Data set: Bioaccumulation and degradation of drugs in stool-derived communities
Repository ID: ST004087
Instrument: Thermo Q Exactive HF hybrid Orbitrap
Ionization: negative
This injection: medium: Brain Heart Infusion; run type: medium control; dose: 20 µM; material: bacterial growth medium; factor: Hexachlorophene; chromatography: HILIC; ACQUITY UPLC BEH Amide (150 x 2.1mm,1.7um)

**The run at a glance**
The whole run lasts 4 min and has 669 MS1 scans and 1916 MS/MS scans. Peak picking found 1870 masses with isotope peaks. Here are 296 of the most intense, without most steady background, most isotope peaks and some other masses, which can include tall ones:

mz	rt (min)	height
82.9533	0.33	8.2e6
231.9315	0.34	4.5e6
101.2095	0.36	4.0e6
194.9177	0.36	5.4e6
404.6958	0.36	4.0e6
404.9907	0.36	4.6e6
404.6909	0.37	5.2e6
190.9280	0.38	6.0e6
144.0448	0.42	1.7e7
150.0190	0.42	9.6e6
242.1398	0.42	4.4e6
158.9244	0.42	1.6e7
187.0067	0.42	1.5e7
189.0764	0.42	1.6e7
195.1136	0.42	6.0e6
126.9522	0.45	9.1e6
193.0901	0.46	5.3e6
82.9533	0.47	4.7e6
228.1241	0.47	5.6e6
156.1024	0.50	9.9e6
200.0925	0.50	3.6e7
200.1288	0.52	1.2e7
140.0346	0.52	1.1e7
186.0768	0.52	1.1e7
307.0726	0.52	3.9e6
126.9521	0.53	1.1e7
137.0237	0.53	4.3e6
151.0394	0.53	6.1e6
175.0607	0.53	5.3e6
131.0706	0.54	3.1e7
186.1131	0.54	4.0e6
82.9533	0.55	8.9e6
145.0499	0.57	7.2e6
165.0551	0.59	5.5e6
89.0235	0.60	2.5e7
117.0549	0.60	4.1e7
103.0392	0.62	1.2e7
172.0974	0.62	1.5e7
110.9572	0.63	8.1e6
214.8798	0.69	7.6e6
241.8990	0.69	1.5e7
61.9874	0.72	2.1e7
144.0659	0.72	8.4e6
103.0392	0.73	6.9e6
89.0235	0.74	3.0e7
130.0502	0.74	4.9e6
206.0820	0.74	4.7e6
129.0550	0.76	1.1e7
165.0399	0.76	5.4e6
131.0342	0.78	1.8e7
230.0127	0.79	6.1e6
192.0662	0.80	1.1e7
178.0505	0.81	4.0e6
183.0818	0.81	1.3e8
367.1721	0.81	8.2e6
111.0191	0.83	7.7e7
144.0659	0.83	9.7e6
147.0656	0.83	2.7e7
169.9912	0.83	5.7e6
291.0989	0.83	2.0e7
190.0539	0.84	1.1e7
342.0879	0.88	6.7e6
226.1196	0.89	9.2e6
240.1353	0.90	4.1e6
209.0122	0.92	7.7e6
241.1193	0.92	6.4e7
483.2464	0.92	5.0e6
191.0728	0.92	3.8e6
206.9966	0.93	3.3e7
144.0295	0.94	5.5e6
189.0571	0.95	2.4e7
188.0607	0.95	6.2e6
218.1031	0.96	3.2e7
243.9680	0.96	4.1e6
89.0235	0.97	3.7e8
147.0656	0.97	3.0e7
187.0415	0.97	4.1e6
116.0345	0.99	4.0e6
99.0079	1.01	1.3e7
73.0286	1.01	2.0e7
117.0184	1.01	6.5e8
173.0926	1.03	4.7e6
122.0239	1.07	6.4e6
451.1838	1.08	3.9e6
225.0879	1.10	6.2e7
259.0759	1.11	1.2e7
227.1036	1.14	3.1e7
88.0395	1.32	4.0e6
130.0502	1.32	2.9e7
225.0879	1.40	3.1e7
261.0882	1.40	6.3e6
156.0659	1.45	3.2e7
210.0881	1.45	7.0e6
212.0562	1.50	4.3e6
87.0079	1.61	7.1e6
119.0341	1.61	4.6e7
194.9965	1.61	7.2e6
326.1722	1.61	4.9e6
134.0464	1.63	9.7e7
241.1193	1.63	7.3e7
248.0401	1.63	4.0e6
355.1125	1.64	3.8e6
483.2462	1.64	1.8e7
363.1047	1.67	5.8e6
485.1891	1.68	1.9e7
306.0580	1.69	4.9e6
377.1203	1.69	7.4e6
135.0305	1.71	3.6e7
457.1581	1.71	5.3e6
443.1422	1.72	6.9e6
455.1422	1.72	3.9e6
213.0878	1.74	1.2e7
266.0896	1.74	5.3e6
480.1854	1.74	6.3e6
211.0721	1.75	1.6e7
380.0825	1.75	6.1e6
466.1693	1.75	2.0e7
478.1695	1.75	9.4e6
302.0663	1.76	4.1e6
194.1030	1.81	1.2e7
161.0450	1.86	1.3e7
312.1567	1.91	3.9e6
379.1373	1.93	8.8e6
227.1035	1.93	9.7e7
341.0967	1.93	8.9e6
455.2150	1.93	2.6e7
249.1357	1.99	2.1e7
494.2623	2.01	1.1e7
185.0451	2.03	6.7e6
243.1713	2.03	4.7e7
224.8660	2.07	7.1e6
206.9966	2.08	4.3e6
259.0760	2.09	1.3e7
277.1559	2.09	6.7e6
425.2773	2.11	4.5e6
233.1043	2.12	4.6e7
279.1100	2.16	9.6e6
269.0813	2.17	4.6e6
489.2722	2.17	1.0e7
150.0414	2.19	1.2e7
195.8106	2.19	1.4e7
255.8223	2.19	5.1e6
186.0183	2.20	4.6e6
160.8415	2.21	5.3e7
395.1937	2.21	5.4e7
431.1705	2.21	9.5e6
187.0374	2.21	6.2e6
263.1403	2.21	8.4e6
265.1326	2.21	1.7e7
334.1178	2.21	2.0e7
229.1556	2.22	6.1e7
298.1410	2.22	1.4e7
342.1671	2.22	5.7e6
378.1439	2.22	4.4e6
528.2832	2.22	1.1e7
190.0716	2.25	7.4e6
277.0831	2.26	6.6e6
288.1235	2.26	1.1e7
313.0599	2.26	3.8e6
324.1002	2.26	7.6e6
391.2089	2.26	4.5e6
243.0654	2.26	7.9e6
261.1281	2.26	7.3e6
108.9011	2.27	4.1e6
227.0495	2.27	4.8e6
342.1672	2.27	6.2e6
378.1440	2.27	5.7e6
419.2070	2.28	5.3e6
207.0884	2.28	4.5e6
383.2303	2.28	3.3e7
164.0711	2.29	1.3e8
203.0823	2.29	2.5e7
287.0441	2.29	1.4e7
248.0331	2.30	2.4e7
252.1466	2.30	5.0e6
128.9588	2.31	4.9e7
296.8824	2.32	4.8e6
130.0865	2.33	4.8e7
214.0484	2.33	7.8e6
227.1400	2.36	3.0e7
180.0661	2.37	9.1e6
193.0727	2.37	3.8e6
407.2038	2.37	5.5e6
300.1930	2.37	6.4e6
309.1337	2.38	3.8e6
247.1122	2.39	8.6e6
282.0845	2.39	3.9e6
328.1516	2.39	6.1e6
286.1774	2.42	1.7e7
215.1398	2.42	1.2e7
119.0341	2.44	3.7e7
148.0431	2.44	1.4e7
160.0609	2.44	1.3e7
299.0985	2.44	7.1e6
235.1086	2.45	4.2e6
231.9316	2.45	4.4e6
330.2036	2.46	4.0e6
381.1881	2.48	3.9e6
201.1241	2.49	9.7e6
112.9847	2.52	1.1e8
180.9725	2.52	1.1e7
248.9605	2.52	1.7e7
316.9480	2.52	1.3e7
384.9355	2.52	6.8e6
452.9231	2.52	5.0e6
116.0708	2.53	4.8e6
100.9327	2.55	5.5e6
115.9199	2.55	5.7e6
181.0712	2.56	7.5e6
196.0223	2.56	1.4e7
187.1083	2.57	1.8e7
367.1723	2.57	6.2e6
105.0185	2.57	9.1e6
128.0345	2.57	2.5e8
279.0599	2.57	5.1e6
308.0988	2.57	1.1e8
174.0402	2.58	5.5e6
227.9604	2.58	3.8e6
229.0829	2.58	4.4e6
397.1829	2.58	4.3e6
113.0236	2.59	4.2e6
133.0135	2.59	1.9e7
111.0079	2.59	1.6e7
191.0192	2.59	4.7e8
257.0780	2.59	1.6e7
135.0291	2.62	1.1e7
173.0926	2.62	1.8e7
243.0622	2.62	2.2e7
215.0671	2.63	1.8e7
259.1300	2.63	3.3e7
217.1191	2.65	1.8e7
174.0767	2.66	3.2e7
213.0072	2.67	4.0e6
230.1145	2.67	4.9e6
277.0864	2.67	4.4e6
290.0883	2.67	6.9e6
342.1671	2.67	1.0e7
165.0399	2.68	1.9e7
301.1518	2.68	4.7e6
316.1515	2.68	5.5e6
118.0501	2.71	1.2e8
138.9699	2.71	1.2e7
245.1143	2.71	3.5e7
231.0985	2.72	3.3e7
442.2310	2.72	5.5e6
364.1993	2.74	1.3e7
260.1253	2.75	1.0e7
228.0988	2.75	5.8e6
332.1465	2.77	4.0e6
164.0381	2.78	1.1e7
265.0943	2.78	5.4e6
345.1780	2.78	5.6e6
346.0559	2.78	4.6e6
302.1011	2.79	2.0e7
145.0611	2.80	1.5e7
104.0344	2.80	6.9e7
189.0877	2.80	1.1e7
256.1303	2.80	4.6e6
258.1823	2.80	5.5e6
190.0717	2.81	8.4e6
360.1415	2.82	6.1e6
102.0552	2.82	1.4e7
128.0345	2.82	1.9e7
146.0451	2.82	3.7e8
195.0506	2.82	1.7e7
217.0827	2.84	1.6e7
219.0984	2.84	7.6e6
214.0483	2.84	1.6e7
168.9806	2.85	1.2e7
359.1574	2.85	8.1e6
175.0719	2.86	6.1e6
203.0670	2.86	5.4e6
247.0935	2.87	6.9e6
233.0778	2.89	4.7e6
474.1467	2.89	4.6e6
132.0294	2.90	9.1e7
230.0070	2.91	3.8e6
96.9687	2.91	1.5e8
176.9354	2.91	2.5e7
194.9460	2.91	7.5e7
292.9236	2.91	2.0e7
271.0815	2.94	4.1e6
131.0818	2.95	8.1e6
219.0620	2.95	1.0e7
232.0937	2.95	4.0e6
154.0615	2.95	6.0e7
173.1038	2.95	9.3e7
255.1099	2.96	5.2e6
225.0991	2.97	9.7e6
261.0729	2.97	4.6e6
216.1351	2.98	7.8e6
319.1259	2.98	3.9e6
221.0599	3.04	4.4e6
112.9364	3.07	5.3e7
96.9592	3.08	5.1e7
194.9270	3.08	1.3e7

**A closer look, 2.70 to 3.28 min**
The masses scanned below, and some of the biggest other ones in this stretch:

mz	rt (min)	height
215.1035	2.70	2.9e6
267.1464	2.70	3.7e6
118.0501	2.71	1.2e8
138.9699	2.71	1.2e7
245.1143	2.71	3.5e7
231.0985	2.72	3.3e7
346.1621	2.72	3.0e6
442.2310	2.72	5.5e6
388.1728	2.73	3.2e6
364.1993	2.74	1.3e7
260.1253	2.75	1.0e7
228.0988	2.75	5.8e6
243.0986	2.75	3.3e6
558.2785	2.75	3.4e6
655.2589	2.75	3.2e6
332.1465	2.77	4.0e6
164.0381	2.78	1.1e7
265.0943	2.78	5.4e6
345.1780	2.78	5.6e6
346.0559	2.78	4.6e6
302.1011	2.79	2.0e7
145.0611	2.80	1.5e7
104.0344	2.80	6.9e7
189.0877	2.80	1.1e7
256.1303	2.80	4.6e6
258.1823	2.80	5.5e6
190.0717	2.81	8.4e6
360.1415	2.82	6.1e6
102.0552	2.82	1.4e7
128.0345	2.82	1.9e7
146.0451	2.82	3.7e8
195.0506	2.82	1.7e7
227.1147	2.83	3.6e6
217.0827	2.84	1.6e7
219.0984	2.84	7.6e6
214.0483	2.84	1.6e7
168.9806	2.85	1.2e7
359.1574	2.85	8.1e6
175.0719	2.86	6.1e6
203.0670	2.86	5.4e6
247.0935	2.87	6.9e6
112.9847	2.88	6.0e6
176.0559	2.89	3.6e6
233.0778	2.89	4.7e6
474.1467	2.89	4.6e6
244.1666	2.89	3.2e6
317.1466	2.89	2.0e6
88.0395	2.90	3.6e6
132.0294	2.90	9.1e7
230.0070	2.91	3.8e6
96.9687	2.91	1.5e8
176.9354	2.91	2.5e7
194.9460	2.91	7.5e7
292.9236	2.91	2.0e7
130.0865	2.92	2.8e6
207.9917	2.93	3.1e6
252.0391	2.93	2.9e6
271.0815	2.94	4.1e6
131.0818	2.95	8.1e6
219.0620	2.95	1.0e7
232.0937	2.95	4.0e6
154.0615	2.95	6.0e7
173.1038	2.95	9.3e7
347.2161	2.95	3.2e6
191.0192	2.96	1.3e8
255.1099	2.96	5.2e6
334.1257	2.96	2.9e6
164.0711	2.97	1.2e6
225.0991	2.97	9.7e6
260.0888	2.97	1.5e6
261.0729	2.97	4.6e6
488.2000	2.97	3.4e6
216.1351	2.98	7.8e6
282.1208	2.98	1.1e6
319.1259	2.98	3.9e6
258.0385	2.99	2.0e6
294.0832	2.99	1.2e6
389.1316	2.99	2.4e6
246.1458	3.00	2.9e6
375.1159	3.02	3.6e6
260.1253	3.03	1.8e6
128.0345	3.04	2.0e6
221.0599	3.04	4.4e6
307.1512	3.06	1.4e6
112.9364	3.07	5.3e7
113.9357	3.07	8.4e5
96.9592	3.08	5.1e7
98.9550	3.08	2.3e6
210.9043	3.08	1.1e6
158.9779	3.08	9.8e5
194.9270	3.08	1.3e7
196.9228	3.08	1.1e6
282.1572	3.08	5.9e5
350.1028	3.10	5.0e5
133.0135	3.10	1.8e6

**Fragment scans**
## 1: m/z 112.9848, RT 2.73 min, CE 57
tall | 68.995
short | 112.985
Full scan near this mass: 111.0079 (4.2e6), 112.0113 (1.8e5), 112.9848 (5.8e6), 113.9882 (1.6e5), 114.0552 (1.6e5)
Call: Likely Trifluoroacetic acid, O=C(O)C(F)(F)F (C2HF3O2, [M-H]-). This scan alone may not settle the call.
Peaks: 68.995 = CF3- (loss of CO2) | 112.985 = C2F3O2- (precursor)
Structure candidates for C2HF3O2 [M-H]-, most likely first: Trifluoroacetic acid, O=C(O)C(F)(F)F (0.78) | something else (0.22)

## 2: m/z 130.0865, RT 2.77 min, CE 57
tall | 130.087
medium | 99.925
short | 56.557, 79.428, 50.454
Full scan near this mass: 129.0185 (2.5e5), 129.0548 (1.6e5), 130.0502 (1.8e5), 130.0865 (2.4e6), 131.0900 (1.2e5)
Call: Tentative composition C6H12NO2-. This scan alone may not settle the call.

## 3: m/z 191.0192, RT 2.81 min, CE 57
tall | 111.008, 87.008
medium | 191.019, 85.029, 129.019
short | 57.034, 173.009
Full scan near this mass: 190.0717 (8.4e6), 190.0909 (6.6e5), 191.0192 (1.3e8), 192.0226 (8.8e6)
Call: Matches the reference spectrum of Citric acid. Formula C6H8O7, ion [M-H]-, structure O=C(O)CC(O)(CC(=O)O)C(=O)O. Compound class: Carboxylic acids and derivatives.
Peaks: 57.034 = C3H5O- | 85.029 = C4H5O2- | 87.008 = C3H3O3- | 111.008 = C5H3O3- (loss of CH4O4) | 129.019 = C5H5O4- (loss of CH2O3) | 173.009 = C6H5O6- (loss of H2O) | 191.019 = C6H7O7- (precursor)

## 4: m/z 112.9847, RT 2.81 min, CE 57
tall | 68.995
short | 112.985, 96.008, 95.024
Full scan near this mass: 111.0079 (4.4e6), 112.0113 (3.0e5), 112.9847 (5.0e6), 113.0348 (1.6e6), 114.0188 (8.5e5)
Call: [M-H]- of C2HF3O2; best candidate, uncertain: Trifluoroacetic acid, O=C(O)C(F)(F)F.
Peaks: 68.995 = CF3- (loss of CO2) | 112.985 = C2F3O2- (precursor)
Structure candidates for C2HF3O2 [M-H]-, most likely first: Trifluoroacetic acid, O=C(O)C(F)(F)F (0.53) | something else (0.47)

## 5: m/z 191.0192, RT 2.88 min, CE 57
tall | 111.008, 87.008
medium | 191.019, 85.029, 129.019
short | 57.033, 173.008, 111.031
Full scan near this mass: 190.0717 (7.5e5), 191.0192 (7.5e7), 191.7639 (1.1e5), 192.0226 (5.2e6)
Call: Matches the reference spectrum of Citric acid. Formula C6H8O7, ion [M-H]-, structure O=C(O)CC(O)(CC(=O)O)C(=O)O. Class: Carboxylic acids and derivatives.
Peaks: 57.033 = C3H5O- | 85.029 = C4H5O2- | 87.008 = C3H3O3- | 111.008 = C5H3O3- (loss of CH4O4) | 129.019 = C5H5O4- (loss of CH2O3) | 173.008 = C6H5O6- (loss of H2O) | 191.019 = C6H7O7- (precursor)

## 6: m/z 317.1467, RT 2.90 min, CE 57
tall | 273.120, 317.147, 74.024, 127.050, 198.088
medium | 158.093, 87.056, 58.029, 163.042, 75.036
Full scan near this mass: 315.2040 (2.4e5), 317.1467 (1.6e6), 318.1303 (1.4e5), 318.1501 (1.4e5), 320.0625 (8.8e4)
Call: Ion C12H21N4O6-, likely [M-H]- of C12H22N4O6; structure open.
Peaks: 58.029 = C2H4NO- | 74.024 = C2H4NO2- | 87.056 = C3H7N2O- | 127.050 = C5H7N2O2- | 158.093 = C6H12N3O2- | 317.147 = C12H21N4O6- (precursor)
Structure candidates for C12H22N4O6 [M-H]-, most likely first: Ala-Gln-Thr, CC(N)C(=O)NC(CCC(N)=O)C(=O)NC(C(=O)O)C(C)O (0.07) | Gln-Ala-Thr, CC(NC(=O)C(N)CCC(N)=O)C(=O)NC(C(=O)O)C(C)O (0.03) | something else (0.90)

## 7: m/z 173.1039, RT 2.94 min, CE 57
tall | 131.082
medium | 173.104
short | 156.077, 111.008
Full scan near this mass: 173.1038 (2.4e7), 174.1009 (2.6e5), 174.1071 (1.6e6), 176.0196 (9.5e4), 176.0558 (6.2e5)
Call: Best structure, with high confidence: Arginine, NC(N)=NCCCC(N)C(=O)O (C6H14N4O2, [M-H]-). Class: Carboxylic acids and derivatives.
Peaks: 131.082 = C5H11N2O2- (loss of CH2N2) | 173.104 = C6H13N4O2- (precursor)
Structure candidates for C6H14N4O2 [M-H]-, most likely first: Arginine, NC(N)=NCCCC(N)C(=O)O (0.92) | something else (0.08)

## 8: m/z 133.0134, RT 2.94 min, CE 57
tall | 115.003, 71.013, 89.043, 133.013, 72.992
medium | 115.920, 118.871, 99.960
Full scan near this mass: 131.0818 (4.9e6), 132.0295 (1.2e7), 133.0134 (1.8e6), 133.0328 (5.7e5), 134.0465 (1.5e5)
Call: The ion is C4H5O5-.
Peaks: 71.013 = C3H3O2- (loss of CH2O3) | 72.992 = C2HO3- (loss of C2H4O2) | 115.003 = C4H3O4- (loss of H2O) | 133.013 = C4H5O5- (precursor)

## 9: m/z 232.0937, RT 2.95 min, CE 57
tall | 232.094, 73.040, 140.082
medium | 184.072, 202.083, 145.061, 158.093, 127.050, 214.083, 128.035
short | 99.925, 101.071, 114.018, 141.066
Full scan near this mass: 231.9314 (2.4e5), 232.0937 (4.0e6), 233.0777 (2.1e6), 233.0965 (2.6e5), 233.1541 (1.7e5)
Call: [M-H]- of C8H15N3O5; a weak lead is Ser-Gln, NC(=O)CCC(NC(=O)C(N)CO)C(=O)O or something close to it. Class: Carboxylic acids and derivatives.
Peaks: 73.040 = C2H5N2O- | 101.071 = C4H9N2O- | 114.018 = C4H4NO3- | 127.050 = C5H7N2O2- | 128.035 = C5H6NO3- | 140.082 = C6H10N3O- (loss of C2H4O4) | 141.066 = C6H9N2O2- (loss of C2H5NO3) | 145.061 = C5H9N2O3- (loss of C3H5NO2) | 158.093 = C6H12N3O2- (loss of C2H2O3) | 184.072 = C7H10N3O3- (loss of CH4O2) | 202.083 = C7H12N3O4- (loss of CH2O) | 214.083 = C8H12N3O4- (loss of H2O) | 232.094 = C8H14N3O5- (precursor)

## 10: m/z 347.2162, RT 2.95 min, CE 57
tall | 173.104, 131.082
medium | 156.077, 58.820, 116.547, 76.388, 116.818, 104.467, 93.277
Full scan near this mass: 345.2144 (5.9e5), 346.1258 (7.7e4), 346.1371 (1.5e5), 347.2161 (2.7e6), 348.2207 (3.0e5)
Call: Appears at about the same time as scan 7, and the two masses fit one molecule, C6H14N4O2, as [M-H]- there and [2M-H]- here. That would make the ion C12H27N8O4-.
Peaks: 131.082 = C5H11N2O2- | 156.077 = C6H10N3O2- | 173.104 = C6H13N4O2-

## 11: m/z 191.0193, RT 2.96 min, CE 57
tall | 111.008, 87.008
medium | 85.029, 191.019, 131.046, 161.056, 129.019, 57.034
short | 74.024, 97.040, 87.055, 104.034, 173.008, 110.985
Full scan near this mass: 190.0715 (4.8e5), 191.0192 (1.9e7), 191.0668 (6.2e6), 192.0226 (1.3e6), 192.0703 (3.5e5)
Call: Neutral formula C6H8O7 ([M-H]-); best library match Citric acid, SMILES O=C(O)CC(O)(CC(=O)O)C(=O)O. Belongs to Organic acids and derivatives / Carboxylic acids and derivatives.
Peaks: 57.034 = C3H5O- | 85.029 = C4H5O2- | 87.008 = C3H3O3- | 111.008 = C5H3O3- (loss of CH4O4) | 129.019 = C5H5O4- (loss of CH2O3) | 173.008 = C6H5O6- (loss of H2O) | 191.019 = C6H7O7- (precursor)

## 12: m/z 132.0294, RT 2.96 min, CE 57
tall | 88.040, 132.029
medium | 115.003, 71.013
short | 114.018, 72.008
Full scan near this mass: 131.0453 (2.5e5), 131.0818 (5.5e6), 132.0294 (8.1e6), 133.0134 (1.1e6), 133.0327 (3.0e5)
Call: The ion is C4H6NO4-. Class: Carboxylic acids and derivatives. May be an in-source fragment.
Peaks: 71.013 = C3H3O2- (loss of CH3NO2) | 88.040 = C3H6NO2- (loss of CO2) | 114.018 = C4H4NO3- (loss of H2O) | 115.003 = C4H3O4- (loss of NH3) | 132.029 = C4H6NO4- (precursor)

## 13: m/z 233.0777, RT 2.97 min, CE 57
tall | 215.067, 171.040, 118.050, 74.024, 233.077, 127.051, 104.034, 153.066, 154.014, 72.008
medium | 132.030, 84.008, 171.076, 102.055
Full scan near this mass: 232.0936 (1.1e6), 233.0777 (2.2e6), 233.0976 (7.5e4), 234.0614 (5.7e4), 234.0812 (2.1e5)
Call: Ion C8H13N2O6-, likely [M-H]- of C8H14N2O6; structure open. Class: Carboxylic acids and derivatives.
Peaks: 72.008 = C2H2NO2- | 74.024 = C2H4NO2- | 84.008 = C3H2NO2- | 102.055 = C4H8NO2- | 104.034 = C3H6NO3- | 118.050 = C4H8NO3- | 127.051 = C5H7N2O2- | 132.030 = C4H6NO4- | 153.066 = C7H9N2O2- (loss of CH4O4) | 154.014 = C6H4NO4- | 171.040 = C6H7N2O4- (loss of C2H6O2) | 171.076 = C7H11N2O3- (loss of CH2O3) | 215.067 = C8H11N2O5- (loss of H2O) | 233.077 = C8H13N2O6- (precursor)
Structure candidates for C8H14N2O6 [M-H]-, most likely first: aspartylthreonine, CC(O)C(NC(=O)C(N)CC(=O)O)C(=O)O (0.35) | H-glu-ser-oh, NC(CCC(=O)O)C(=O)NC(CO)C(=O)O (0.04) | beta-aspartyl-threonine, CC(O)C(NC(=O)CC(N)C(=O)O)C(=O)O (0.03) | something else (0.58)

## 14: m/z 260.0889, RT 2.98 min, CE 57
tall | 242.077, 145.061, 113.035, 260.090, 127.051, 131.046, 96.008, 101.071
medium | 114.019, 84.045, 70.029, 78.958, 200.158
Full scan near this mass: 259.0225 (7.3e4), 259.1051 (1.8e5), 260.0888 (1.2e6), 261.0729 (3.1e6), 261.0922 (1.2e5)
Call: Ion C9H14N3O6-, likely [M-H]- of C9H15N3O6; structure open. Class: Carboxylic acids and derivatives.
Peaks: 70.029 = C3H4NO- | 84.045 = C4H6NO- | 96.008 = C4H2NO2- | 101.071 = C4H9N2O- | 113.035 = C4H5N2O2- | 114.019 = C4H4NO3- | 127.051 = C5H7N2O2- | 131.046 = C4H7N2O3- | 145.061 = C5H9N2O3- | 242.077 = C9H12N3O5- (loss of H2O) | 260.090 = C9H14N3O6- (precursor)
Structure candidates for C9H15N3O6 [M-H]-, most likely first: aspartylglutamine, NC(=O)CCC(NC(=O)C(N)CC(=O)O)C(=O)O (0.29) | glu-asn, NC(=O)CC(NC(=O)C(N)CCC(=O)O)C(=O)O (0.13) | something else (0.58)

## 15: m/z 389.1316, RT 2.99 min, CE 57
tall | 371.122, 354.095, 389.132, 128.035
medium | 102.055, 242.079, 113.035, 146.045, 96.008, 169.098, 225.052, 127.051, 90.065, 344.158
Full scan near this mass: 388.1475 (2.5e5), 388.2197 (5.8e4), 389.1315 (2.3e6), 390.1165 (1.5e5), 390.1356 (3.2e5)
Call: The ion is C14H21N4O9-. Class: Polypeptides.
Peaks: 96.008 = C4H2NO2- | 102.055 = C4H8NO2- | 113.035 = C4H5N2O2- | 127.051 = C5H7N2O2- | 128.035 = C5H6NO3- | 146.045 = C5H8NO4- | 169.098 = C8H13N2O2- | 354.095 = C14H16N3O8- (loss of H2O + NH3) | 389.132 = C14H21N4O9- (precursor)

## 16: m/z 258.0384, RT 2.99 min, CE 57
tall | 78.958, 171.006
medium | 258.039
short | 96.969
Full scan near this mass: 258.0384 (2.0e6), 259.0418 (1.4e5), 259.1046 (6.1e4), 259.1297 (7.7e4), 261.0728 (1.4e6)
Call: [M-H]- of C6H14NO8P; best candidate, uncertain: glycero-3-phosphoserine, NC(COP(=O)(O)OCC(O)CO)C(=O)O. Class: Glycerophospholipids.
Peaks: 78.958 = O3P- | 96.969 = H2O4P- | 171.006 = C3H8O6P- (loss of C3H5NO2) | 258.039 = C6H13NO8P- (precursor)
Structure candidates for C6H14NO8P [M-H]-, most likely first: glycero-3-phosphoserine, NC(COP(=O)(O)OCC(O)CO)C(=O)O (0.64) | NC(COP(=O)(O)OC(CO)CO)C(=O)O (0.05) | something else (0.31)

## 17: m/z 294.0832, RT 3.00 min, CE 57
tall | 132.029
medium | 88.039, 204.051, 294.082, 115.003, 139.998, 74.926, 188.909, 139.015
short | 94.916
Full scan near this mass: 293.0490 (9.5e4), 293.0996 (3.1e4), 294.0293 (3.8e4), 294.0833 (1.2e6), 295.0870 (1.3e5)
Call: [M-H]- of C10H17NO9; best candidate, uncertain: O=C(O)CC(NCC(=O)C(O)C(O)C(O)CO)C(=O)O. Class: Carboxylic acids and derivatives.
Peaks: 88.039 = C3H6NO2- | 115.003 = C4H3O4- | 132.029 = C4H6NO4- | 204.051 = C7H10NO6- (loss of C3H6O3) | 294.082 = C10H16NO9- (precursor)
Structure candidates for C10H17NO9 [M-H]-, most likely first: O=C(O)CC(NCC(=O)C(O)C(O)C(O)CO)C(=O)O (0.51) | O=C(O)CC(NCC1(O)OC(CO)C(O)C1O)C(=O)O (0.04) | something else (0.45)

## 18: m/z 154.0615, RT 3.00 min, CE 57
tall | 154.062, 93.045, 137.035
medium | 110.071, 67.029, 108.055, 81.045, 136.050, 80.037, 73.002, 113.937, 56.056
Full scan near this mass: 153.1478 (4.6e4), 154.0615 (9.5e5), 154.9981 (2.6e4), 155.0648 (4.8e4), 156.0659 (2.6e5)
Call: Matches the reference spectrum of histidine. Formula C6H9N3O2, ion [M-H]-, structure NC(Cc1cnc[nH]1)C(=O)O.
Peaks: 81.045 = C4H5N2- (loss of C2H3NO2) | 93.045 = C5H5N2- (loss of CH3NO2) | 108.055 = C5H6N3- (loss of CH2O2) | 110.071 = C5H8N3- (loss of CO2) | 136.050 = C6H6N3O- (loss of H2O) | 137.035 = C6H5N2O2- (loss of NH3) | 154.062 = C6H8N3O2- (precursor)

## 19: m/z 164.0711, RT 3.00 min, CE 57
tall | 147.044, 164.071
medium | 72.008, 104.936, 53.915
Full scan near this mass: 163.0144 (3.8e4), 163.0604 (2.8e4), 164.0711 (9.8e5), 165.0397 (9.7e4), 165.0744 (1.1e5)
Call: Ion C9H10NO2-, likely [M-H]- of C9H11NO2; structure open.
Peaks: 72.008 = C2H2NO2- (loss of C7H8) | 147.044 = C9H7O2- (loss of NH3) | 164.071 = C9H10NO2- (precursor)
Structure candidates for C9H11NO2 [M-H]-, most likely first: Phenylalanine, NC(Cc1ccccc1)C(=O)O (0.40) | something else (0.60)

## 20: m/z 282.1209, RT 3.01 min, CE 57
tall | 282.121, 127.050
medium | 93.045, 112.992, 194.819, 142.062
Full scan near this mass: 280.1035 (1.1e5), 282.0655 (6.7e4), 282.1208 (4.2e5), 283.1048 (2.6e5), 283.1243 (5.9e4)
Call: Ion C11H16N5O4-, likely [M-H]- of C11H17N5O4; structure open. This scan alone may not settle the call.
Peaks: 93.045 = C5H5N2- | 127.050 = C5H7N2O2- | 282.121 = C11H16N5O4- (precursor)
Structure candidates for C11H17N5O4 [M-H]-, most likely first: glutaminylhistidine, NC(=O)CCC(N)C(=O)NC(Cc1cnc[nH]1)C(=O)O (0.10) | Histidylglutamine, NC(=O)CCC(NC(=O)C(N)Cc1c[nH]cn1)C(=O)O (0.04) | something else (0.86)

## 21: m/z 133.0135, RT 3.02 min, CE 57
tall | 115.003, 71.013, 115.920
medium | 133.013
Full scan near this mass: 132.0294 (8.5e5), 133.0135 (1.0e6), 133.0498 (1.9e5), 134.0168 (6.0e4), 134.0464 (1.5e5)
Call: The ion is C4H5O5-.
Peaks: 71.013 = C3H3O2- (loss of CH2O3) | 115.003 = C4H3O4- (loss of H2O) | 133.013 = C4H5O5- (precursor)

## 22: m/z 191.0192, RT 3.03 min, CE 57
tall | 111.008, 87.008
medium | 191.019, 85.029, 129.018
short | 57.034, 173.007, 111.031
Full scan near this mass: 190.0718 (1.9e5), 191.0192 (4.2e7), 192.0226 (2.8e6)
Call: [M-H]-, C6H8O7, O=C(O)CC(O)(CC(=O)O)C(=O)O, Citric acid [level 2] Regioisomers cannot be ruled out by MS2.
Peaks: 57.034 = C3H5O- | 85.029 = C4H5O2- | 87.008 = C3H3O3- | 111.008 = C5H3O3- (loss of CH4O4) | 129.018 = C5H5O4- (loss of CH2O3) | 173.007 = C6H5O6- (loss of H2O) | 191.019 = C6H7O7- (precursor)

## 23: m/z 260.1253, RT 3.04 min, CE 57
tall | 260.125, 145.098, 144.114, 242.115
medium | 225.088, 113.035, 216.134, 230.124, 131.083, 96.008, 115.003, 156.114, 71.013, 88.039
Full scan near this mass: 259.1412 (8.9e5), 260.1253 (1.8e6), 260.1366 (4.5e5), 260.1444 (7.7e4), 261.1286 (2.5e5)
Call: Ion C10H18N3O5-, likely [M-H]- of C10H19N3O5; structure open. Class: Carboxylic acids and derivatives.
Peaks: 71.013 = C3H3O2- | 88.039 = C3H6NO2- | 96.008 = C4H2NO2- | 113.035 = C4H5N2O2- | 115.003 = C4H3O4- | 131.083 = C5H11N2O2- | 144.114 = C6H14N3O- | 145.098 = C6H13N2O2- | 156.114 = C7H14N3O- | 216.134 = C9H18N3O3- (loss of CO2) | 225.088 = C10H13N2O4- (loss of H2O + NH3) | 242.115 = C10H16N3O4- (loss of H2O) | 260.125 = C10H18N3O5- (precursor)

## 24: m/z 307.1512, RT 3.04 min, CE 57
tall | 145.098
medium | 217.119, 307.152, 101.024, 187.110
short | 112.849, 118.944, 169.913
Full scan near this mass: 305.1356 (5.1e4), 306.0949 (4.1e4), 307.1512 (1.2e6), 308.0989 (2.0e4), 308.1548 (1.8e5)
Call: Likely fructosyl-lysine, NC(CCCCNCC(=O)C(O)C(O)C(O)CO)C(=O)O (C12H24N2O7, [M-H]-). Class: Carboxylic acids and derivatives.
Peaks: 101.024 = C4H5O3- | 145.098 = C6H13N2O2- | 217.119 = C9H17N2O4- (loss of C3H6O3) | 307.152 = C12H23N2O7- (precursor)
Structure candidates for C12H24N2O7 [M-H]-, most likely first: fructosyl-lysine, NC(CCCCNCC(=O)C(O)C(O)C(O)CO)C(=O)O (0.85) | something else (0.15)

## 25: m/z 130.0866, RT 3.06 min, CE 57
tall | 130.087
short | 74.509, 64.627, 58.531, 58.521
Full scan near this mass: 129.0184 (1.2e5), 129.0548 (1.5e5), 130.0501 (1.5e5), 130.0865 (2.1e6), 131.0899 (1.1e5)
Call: Tentative composition C6H12NO2-. This scan alone may not settle the call.

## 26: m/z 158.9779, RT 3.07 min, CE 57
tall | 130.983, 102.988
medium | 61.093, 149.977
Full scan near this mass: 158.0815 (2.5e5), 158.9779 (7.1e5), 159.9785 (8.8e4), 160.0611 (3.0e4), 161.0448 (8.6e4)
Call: Reads as magnesium adduct ion (MgC3H3O6-). This scan alone may not settle the call.

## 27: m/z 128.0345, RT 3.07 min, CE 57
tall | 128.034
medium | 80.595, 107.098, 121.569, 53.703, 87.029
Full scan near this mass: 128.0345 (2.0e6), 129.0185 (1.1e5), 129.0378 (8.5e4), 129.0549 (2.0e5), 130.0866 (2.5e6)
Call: Tentative composition C5H6NO3-. This scan alone may not settle the call.

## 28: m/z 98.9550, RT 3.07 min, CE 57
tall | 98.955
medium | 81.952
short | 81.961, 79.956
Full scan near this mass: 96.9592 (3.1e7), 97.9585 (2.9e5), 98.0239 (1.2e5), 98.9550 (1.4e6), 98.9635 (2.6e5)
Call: Reads as inorganic or metal-containing ion. This scan alone may not settle the call.

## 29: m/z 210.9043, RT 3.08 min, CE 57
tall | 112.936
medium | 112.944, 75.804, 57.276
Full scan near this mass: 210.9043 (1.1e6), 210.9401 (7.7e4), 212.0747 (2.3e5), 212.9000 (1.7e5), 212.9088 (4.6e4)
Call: Reads as inorganic or metal-containing ion. This scan alone may not settle the call.

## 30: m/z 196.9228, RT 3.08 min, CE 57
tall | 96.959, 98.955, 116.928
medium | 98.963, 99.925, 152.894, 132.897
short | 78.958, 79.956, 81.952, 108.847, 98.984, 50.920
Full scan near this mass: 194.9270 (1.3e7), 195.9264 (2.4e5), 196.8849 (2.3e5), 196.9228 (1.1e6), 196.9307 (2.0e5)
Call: Reads as inorganic or metal-containing ion.

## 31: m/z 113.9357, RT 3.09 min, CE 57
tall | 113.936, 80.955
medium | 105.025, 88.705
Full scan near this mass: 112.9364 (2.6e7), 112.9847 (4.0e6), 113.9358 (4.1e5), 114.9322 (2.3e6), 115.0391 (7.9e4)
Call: Reads as inorganic or metal-containing ion. This scan alone may not settle the call.

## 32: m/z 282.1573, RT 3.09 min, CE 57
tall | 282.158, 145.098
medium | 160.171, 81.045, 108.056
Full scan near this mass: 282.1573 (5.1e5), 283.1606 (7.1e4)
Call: [M-H]- of C12H21N5O3; a weak lead is Histidinyl-Lysine, NCCCCC(NC(=O)C(N)Cc1c[nH]cn1)C(=O)O or something close to it.
Peaks: 81.045 = C4H5N2- | 108.056 = C5H6N3- | 145.098 = C6H13N2O2- | 282.158 = C12H20N5O3- (precursor)

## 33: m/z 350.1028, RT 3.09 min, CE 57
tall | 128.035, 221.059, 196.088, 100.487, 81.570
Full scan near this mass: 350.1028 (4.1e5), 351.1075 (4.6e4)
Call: Tentative composition C20H16NO5-. This scan alone may not settle the call.
Peaks: 128.035 = C5H6NO3- | 221.059 = C15H9O2-

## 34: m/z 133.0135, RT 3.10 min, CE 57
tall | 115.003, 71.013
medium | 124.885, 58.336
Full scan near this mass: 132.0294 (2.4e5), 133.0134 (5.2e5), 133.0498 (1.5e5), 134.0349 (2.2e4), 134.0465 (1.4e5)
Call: The ion is C4H5O5-.
Peaks: 71.013 = C3H3O2- (loss of CH2O3) | 115.003 = C4H3O4- (loss of H2O)

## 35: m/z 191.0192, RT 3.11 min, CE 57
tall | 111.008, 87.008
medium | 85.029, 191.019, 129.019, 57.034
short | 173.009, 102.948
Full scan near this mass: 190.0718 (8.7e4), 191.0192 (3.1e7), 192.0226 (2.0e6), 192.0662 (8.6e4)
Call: Putatively Citric acid (C6H8O7, [M-H]-): O=C(O)CC(O)(CC(=O)O)C(=O)O. Compound class: Carboxylic acids and derivatives.
Peaks: 57.034 = C3H5O- | 85.029 = C4H5O2- | 87.008 = C3H3O3- | 111.008 = C5H3O3- (loss of CH4O4) | 129.019 = C5H5O4- (loss of CH2O3) | 173.009 = C6H5O6- (loss of H2O) | 191.019 = C6H7O7- (precursor)

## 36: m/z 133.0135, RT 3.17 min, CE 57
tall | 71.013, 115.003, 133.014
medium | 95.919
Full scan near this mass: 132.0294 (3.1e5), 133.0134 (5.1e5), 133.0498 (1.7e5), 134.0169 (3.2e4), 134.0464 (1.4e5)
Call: The ion is C4H5O5-.
Peaks: 71.013 = C3H3O2- (loss of CH2O3) | 115.003 = C4H3O4- (loss of H2O) | 133.014 = C4H5O5- (precursor)

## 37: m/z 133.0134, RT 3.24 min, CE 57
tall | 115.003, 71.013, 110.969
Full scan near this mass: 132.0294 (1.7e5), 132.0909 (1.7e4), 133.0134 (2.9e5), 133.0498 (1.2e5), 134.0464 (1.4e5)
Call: The ion is C4H5O5-.
Peaks: 71.013 = C3H3O2- (loss of CH2O3) | 115.003 = C4H3O4- (loss of H2O)

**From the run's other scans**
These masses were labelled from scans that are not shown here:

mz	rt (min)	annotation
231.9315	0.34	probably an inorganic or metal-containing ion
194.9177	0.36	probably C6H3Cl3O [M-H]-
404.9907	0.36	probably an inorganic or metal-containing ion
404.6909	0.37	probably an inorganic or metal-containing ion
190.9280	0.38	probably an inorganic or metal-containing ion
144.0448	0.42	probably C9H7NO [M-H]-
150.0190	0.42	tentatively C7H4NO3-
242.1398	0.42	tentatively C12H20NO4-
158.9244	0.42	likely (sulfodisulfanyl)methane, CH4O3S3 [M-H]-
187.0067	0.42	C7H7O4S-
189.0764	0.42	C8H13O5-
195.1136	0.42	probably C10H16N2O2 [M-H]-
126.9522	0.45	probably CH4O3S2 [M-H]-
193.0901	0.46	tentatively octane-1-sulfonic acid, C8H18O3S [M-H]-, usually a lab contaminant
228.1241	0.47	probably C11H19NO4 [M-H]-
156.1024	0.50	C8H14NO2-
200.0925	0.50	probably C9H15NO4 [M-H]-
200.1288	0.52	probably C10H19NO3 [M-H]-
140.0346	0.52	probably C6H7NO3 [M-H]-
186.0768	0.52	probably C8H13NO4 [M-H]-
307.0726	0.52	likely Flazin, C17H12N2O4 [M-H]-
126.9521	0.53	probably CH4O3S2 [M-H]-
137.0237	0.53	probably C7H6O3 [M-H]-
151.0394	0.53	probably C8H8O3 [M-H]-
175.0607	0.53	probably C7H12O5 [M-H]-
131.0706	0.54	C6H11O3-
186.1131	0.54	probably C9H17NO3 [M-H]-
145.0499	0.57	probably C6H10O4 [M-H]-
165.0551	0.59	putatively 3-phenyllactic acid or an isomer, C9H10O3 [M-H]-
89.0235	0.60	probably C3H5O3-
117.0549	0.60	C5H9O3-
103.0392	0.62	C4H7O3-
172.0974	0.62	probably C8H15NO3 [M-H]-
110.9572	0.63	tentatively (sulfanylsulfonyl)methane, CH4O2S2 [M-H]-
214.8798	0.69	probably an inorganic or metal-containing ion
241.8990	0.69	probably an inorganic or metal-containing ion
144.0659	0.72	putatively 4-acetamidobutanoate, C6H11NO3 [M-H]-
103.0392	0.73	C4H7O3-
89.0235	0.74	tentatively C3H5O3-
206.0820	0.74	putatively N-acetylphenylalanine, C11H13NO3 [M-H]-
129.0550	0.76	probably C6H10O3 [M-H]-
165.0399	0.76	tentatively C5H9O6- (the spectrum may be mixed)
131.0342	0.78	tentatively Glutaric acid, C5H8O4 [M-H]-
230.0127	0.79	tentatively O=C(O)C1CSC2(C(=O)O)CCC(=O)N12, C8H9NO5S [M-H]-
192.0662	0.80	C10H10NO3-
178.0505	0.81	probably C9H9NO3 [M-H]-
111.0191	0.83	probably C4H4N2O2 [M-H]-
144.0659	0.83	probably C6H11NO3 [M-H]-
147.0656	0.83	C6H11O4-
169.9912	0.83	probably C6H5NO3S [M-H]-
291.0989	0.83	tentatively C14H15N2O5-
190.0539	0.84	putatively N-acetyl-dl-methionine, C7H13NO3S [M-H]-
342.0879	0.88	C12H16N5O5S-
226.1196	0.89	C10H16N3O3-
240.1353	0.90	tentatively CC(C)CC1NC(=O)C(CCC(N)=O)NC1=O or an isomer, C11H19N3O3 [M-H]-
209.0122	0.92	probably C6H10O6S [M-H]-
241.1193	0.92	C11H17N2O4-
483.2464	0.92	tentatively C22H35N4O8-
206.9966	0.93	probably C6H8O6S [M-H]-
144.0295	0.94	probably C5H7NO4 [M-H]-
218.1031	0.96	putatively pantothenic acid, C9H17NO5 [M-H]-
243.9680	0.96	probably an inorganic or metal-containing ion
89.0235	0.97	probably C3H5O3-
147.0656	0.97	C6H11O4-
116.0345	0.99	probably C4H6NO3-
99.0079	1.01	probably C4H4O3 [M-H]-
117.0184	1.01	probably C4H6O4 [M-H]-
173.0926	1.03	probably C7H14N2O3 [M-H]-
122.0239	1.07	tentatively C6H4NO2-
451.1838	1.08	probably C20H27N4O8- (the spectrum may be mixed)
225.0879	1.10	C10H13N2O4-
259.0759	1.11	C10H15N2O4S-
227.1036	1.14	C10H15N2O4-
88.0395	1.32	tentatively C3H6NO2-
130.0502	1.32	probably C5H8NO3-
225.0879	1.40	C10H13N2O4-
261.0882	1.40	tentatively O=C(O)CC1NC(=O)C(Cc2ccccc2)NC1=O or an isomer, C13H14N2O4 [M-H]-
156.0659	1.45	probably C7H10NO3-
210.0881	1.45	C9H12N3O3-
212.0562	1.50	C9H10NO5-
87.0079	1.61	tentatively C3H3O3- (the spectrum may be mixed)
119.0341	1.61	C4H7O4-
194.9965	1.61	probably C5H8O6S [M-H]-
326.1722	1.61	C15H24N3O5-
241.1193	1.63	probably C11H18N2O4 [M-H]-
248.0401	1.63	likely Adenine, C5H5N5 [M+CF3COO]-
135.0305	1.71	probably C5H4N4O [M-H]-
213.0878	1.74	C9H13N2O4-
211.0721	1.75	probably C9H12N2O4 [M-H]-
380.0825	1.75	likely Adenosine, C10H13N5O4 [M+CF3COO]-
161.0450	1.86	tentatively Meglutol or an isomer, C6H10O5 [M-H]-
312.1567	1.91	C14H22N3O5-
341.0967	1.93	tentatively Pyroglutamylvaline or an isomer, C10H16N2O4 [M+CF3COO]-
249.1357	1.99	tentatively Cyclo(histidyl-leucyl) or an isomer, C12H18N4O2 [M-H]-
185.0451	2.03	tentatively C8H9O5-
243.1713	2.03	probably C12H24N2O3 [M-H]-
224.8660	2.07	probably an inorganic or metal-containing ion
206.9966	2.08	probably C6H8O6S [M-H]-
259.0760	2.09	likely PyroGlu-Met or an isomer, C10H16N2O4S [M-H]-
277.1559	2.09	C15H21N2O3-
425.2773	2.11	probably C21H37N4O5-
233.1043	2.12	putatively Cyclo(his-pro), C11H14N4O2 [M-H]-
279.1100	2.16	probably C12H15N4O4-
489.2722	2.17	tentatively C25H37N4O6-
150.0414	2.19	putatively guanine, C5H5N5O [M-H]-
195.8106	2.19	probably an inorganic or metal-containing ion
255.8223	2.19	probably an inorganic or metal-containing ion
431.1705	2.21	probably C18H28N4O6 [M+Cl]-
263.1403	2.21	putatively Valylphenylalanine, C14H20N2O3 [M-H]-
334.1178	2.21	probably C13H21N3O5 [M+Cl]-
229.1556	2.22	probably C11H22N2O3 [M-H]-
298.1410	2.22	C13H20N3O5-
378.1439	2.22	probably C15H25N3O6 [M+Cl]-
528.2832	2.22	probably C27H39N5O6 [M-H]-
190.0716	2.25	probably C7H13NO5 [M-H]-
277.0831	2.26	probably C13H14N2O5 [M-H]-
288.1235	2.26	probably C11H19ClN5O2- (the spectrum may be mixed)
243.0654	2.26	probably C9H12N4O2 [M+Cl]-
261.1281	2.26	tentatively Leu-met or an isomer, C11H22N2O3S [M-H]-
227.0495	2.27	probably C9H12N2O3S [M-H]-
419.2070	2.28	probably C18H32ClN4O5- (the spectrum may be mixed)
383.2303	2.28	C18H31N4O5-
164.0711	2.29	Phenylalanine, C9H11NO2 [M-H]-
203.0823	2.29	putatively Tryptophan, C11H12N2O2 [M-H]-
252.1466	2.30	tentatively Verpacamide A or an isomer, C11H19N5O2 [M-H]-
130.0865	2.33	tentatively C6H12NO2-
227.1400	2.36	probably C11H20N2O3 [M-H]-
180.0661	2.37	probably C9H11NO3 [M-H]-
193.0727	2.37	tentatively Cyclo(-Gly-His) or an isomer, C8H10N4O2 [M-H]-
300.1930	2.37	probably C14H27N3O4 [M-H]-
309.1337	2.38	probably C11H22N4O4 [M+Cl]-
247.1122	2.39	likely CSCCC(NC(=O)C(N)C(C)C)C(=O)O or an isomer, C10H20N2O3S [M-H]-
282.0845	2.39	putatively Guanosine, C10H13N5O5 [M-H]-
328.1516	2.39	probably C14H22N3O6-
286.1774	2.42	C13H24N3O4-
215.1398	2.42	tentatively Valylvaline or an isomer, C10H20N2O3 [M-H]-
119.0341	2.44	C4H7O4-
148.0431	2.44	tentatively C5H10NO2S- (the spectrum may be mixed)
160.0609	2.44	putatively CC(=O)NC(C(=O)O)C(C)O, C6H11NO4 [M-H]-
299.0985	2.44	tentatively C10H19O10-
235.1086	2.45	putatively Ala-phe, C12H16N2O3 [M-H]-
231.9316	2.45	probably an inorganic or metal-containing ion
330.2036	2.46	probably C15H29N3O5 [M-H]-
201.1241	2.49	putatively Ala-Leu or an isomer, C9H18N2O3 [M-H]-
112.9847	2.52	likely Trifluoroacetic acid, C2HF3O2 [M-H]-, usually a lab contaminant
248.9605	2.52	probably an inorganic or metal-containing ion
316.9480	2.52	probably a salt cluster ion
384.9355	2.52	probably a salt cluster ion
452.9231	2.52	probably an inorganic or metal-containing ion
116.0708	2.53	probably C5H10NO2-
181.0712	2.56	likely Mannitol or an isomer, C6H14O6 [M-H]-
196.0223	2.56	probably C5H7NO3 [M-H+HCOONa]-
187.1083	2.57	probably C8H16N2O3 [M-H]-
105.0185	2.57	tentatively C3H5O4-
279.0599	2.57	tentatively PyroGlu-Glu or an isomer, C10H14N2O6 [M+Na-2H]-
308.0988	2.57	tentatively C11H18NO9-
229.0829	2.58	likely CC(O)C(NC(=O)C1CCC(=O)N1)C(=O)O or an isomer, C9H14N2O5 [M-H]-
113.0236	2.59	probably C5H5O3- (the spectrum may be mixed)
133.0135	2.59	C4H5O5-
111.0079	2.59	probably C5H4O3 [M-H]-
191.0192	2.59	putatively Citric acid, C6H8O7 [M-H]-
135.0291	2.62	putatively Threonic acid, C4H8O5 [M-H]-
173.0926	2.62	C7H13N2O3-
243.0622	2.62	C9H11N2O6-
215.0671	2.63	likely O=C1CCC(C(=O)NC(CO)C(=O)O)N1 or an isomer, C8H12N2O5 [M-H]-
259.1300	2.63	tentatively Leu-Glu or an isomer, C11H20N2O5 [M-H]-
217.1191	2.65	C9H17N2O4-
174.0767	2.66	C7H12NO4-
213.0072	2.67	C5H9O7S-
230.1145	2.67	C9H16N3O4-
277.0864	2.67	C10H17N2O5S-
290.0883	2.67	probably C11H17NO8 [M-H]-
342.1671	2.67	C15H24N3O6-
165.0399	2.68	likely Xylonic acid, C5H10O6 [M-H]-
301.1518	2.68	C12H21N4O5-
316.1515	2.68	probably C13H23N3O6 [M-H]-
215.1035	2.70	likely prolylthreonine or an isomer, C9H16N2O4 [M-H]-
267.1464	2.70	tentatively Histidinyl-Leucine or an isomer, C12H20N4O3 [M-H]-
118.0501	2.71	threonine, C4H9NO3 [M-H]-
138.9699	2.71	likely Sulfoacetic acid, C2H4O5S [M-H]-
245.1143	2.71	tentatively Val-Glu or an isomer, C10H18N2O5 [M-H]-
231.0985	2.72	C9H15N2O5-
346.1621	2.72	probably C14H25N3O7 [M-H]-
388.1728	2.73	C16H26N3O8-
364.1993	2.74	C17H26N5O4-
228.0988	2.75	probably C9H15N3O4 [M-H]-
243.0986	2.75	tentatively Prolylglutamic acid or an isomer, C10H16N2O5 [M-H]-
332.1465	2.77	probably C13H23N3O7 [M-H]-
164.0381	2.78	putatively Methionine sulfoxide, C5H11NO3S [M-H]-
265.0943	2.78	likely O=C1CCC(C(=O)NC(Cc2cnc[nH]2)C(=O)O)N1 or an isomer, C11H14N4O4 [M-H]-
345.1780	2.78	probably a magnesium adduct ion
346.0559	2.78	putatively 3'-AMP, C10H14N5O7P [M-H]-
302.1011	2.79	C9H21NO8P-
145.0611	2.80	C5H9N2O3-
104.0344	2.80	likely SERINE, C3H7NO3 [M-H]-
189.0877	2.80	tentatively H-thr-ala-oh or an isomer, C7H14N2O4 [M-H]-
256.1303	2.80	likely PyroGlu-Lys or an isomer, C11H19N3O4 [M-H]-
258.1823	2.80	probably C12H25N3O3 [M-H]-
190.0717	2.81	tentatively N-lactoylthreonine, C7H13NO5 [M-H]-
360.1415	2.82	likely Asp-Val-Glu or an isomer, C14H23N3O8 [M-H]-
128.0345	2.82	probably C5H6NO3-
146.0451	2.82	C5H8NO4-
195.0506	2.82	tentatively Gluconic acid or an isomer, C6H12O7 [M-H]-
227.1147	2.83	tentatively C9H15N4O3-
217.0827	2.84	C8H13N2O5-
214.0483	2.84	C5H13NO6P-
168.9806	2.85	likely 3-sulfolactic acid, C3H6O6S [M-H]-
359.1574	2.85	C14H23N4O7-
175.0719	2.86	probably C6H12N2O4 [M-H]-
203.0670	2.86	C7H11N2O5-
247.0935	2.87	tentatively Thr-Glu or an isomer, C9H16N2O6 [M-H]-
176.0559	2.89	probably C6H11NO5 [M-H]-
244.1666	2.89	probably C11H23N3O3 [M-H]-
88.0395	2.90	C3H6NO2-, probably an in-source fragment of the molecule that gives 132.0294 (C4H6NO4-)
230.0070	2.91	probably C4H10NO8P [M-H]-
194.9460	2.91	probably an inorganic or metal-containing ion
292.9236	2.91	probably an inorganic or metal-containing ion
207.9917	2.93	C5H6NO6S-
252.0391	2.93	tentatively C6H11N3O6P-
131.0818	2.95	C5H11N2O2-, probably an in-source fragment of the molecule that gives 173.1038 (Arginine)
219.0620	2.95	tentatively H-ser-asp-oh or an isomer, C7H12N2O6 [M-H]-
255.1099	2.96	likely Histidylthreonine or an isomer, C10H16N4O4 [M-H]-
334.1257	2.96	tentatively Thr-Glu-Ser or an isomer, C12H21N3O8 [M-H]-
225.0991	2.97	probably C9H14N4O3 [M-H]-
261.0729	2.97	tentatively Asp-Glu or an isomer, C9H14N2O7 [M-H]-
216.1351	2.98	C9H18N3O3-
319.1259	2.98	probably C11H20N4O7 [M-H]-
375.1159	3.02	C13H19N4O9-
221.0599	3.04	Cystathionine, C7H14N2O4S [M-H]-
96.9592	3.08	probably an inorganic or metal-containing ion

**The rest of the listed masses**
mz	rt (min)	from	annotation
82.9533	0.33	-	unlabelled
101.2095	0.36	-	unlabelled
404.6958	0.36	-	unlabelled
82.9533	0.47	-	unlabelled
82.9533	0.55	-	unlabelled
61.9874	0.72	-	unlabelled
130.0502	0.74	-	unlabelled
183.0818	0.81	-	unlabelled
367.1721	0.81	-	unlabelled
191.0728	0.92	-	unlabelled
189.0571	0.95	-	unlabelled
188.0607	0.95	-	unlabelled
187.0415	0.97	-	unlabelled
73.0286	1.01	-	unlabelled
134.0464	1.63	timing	probably [M-H]- of the molecule that gives 248.0401 (likely Adenine)
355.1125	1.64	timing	probably [M+CF3COO]- of the molecule that gives 241.1193 (C11H18N2O4)
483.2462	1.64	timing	probably [2M-H]- of the molecule that gives 241.1193 (C11H18N2O4)
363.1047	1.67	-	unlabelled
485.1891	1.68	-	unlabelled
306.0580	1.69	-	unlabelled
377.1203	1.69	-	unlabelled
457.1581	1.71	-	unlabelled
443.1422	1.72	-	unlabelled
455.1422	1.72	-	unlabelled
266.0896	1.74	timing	probably [M-H]- of the molecule that gives 380.0825 (likely Adenosine)
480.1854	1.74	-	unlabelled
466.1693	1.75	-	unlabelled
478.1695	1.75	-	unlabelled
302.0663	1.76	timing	probably [M+Cl]- of the molecule that gives 380.0825 (likely Adenosine)
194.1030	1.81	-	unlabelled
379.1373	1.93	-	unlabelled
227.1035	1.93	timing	probably [M-H]- of the molecule that gives 341.0967 (tentatively Pyroglutamylvaline or an isomer)
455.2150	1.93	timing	probably [2M-H]- of the molecule that gives 341.0967 (tentatively Pyroglutamylvaline or an isomer)
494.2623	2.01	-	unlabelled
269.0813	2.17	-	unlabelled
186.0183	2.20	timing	probably [M+Cl]- of the molecule that gives 150.0414 (putatively guanine)
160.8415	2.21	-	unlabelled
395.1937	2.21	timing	probably [M-H]- of the molecule that gives 431.1705 (C18H28N4O6)
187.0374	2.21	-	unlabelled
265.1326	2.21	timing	probably [M+Cl]- of the molecule that gives 229.1556 (C11H22N2O3)
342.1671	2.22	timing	probably [M-H]- of the molecule that gives 378.1439 (C15H25N3O6)
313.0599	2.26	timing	probably [M+Cl]- of the molecule that gives 277.0831 (C13H14N2O5)
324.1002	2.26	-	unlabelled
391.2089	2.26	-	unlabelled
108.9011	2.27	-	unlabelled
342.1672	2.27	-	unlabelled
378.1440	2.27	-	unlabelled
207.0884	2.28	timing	probably [M-H]- of the molecule that gives 243.0654 (C9H12N4O2)
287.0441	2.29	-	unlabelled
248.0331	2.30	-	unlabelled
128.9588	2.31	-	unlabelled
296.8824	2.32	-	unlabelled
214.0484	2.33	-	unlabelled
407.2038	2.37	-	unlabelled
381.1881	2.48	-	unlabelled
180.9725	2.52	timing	probably [M-H+HCOONa]- of the molecule that gives 112.9847 (likely Trifluoroacetic acid), usually a lab contaminant
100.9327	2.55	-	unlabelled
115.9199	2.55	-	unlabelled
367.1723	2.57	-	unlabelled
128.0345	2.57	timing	probably [M-H]- of the molecule that gives 196.0223 (C5H7NO3)
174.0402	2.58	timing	probably [M+HCOO]- of the molecule that gives 196.0223 (C5H7NO3)
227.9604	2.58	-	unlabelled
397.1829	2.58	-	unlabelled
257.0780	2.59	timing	probably [M-H]- of the molecule that gives 279.0599 (tentatively PyroGlu-Glu or an isomer)
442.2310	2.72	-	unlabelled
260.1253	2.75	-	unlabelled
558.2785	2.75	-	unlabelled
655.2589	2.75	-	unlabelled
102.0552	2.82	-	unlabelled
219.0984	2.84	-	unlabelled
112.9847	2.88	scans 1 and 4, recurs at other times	likely Trifluoroacetic acid, C2HF3O2 [M-H]-, usually a lab contaminant (perhaps background, or a peak's tail)
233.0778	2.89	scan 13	probably C8H14N2O6 [M-H]-
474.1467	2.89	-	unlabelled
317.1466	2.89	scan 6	probably C12H22N4O6 [M-H]-
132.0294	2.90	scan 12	C4H6NO4-
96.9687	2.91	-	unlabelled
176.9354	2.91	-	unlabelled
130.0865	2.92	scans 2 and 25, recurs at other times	tentatively C6H12NO2- (perhaps background, or a peak's tail)
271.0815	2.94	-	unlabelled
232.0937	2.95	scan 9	tentatively Ser-Gln or an isomer, C8H15N3O5 [M-H]-
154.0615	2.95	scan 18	putatively histidine, C6H9N3O2 [M-H]-
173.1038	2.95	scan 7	Arginine, C6H14N4O2 [M-H]-
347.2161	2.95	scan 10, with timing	probably [2M-H]- of the molecule that gives 173.1038 (Arginine)
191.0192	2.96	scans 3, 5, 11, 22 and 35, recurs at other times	putatively Citric acid, C6H8O7 [M-H]- (perhaps background, or a peak's tail)
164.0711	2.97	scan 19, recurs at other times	probably C9H11NO2 [M-H]- (perhaps background, or a peak's tail)
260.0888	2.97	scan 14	probably C9H15N3O6 [M-H]-
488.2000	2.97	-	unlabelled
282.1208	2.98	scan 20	probably C11H17N5O4 [M-H]-
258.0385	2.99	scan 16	tentatively glycero-3-phosphoserine, C6H14NO8P [M-H]-
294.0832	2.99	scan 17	tentatively O=C(O)CC(NCC(=O)C(O)C(O)C(O)CO)C(=O)O, C10H17NO9 [M-H]-
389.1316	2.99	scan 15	C14H21N4O9-
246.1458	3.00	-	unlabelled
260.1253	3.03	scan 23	probably C10H19N3O5 [M-H]-
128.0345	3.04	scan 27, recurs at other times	tentatively C5H6NO3- (perhaps background, or a peak's tail)
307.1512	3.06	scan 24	likely fructosyl-lysine, C12H24N2O7 [M-H]-
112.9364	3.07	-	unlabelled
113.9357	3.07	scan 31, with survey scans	probably an isotope peak of 112.9364
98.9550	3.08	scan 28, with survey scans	probably an isotope peak of 96.9592
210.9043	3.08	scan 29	probably an inorganic or metal-containing ion
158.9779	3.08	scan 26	probably a magnesium adduct ion
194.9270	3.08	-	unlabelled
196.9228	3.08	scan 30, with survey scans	probably an isotope peak of 194.9270
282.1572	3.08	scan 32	tentatively Histidinyl-Lysine or an isomer, C12H21N5O3 [M-H]-
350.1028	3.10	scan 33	tentatively C20H16NO5-
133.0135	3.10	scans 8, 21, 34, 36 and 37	C4H5O5-

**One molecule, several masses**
- At 1.63 min, 2 masses probably come from one molecule, likely Adenine (C5H5N5): 248.0401 [M+CF3COO]- and 134.0464 [M-H]-.
- At 1.63 min, 3 masses probably come from one molecule, C11H18N2O4: 241.1193 [M-H]-, 355.1125 [M+CF3COO]- and 483.2462 [2M-H]-.
- At 1.75 min, 3 masses probably come from one molecule, likely Adenosine (C10H13N5O4): 380.0825 [M+CF3COO]-, 266.0896 [M-H]- and 302.0663 [M+Cl]-.
- At 1.93 min, 3 masses probably come from one molecule, tentatively Pyroglutamylvaline or an isomer (C10H16N2O4): 341.0967 [M+CF3COO]-, 227.1035 [M-H]- and 455.2150 [2M-H]-.
- At 2.19 min, 2 masses probably come from one molecule, putatively guanine (C5H5N5O): 150.0414 [M-H]- and 186.0183 [M+Cl]-.
- At 2.21 min, 2 masses probably come from one molecule, C18H28N4O6: 431.1705 [M+Cl]- and 395.1937 [M-H]-.
- At 2.22 min, 2 masses probably come from one molecule, C11H22N2O3: 229.1556 [M-H]- and 265.1326 [M+Cl]-.
- At 2.22 min, 2 masses probably come from one molecule, C15H25N3O6: 378.1439 [M+Cl]- and 342.1671 [M-H]-.
- At 2.26 min, 2 masses probably come from one molecule, C13H14N2O5: 277.0831 [M-H]- and 313.0599 [M+Cl]-.
- At 2.26 min, 2 masses probably come from one molecule, C9H12N4O2: 243.0654 [M+Cl]- and 207.0884 [M-H]-.
- At 2.52 min, 2 masses probably come from one molecule, likely Trifluoroacetic acid (C2HF3O2), usually a lab contaminant: 112.9847 [M-H]- and 180.9725 [M-H+HCOONa]-.
- At 2.56 min, 3 masses probably come from one molecule, C5H7NO3: 196.0223 [M-H+HCOONa]-, 128.0345 [M-H]- and 174.0402 [M+HCOO]-.
- At 2.57 min, 2 masses probably come from one molecule, tentatively PyroGlu-Glu or an isomer (C10H14N2O6): 279.0599 [M+Na-2H]- and 257.0780 [M-H]-.
- At 2.95 min, 3 masses probably come from one molecule, Arginine (C6H14N4O2): 173.1038 [M-H]-, 347.2161 [2M-H]- and 131.0818 fragment.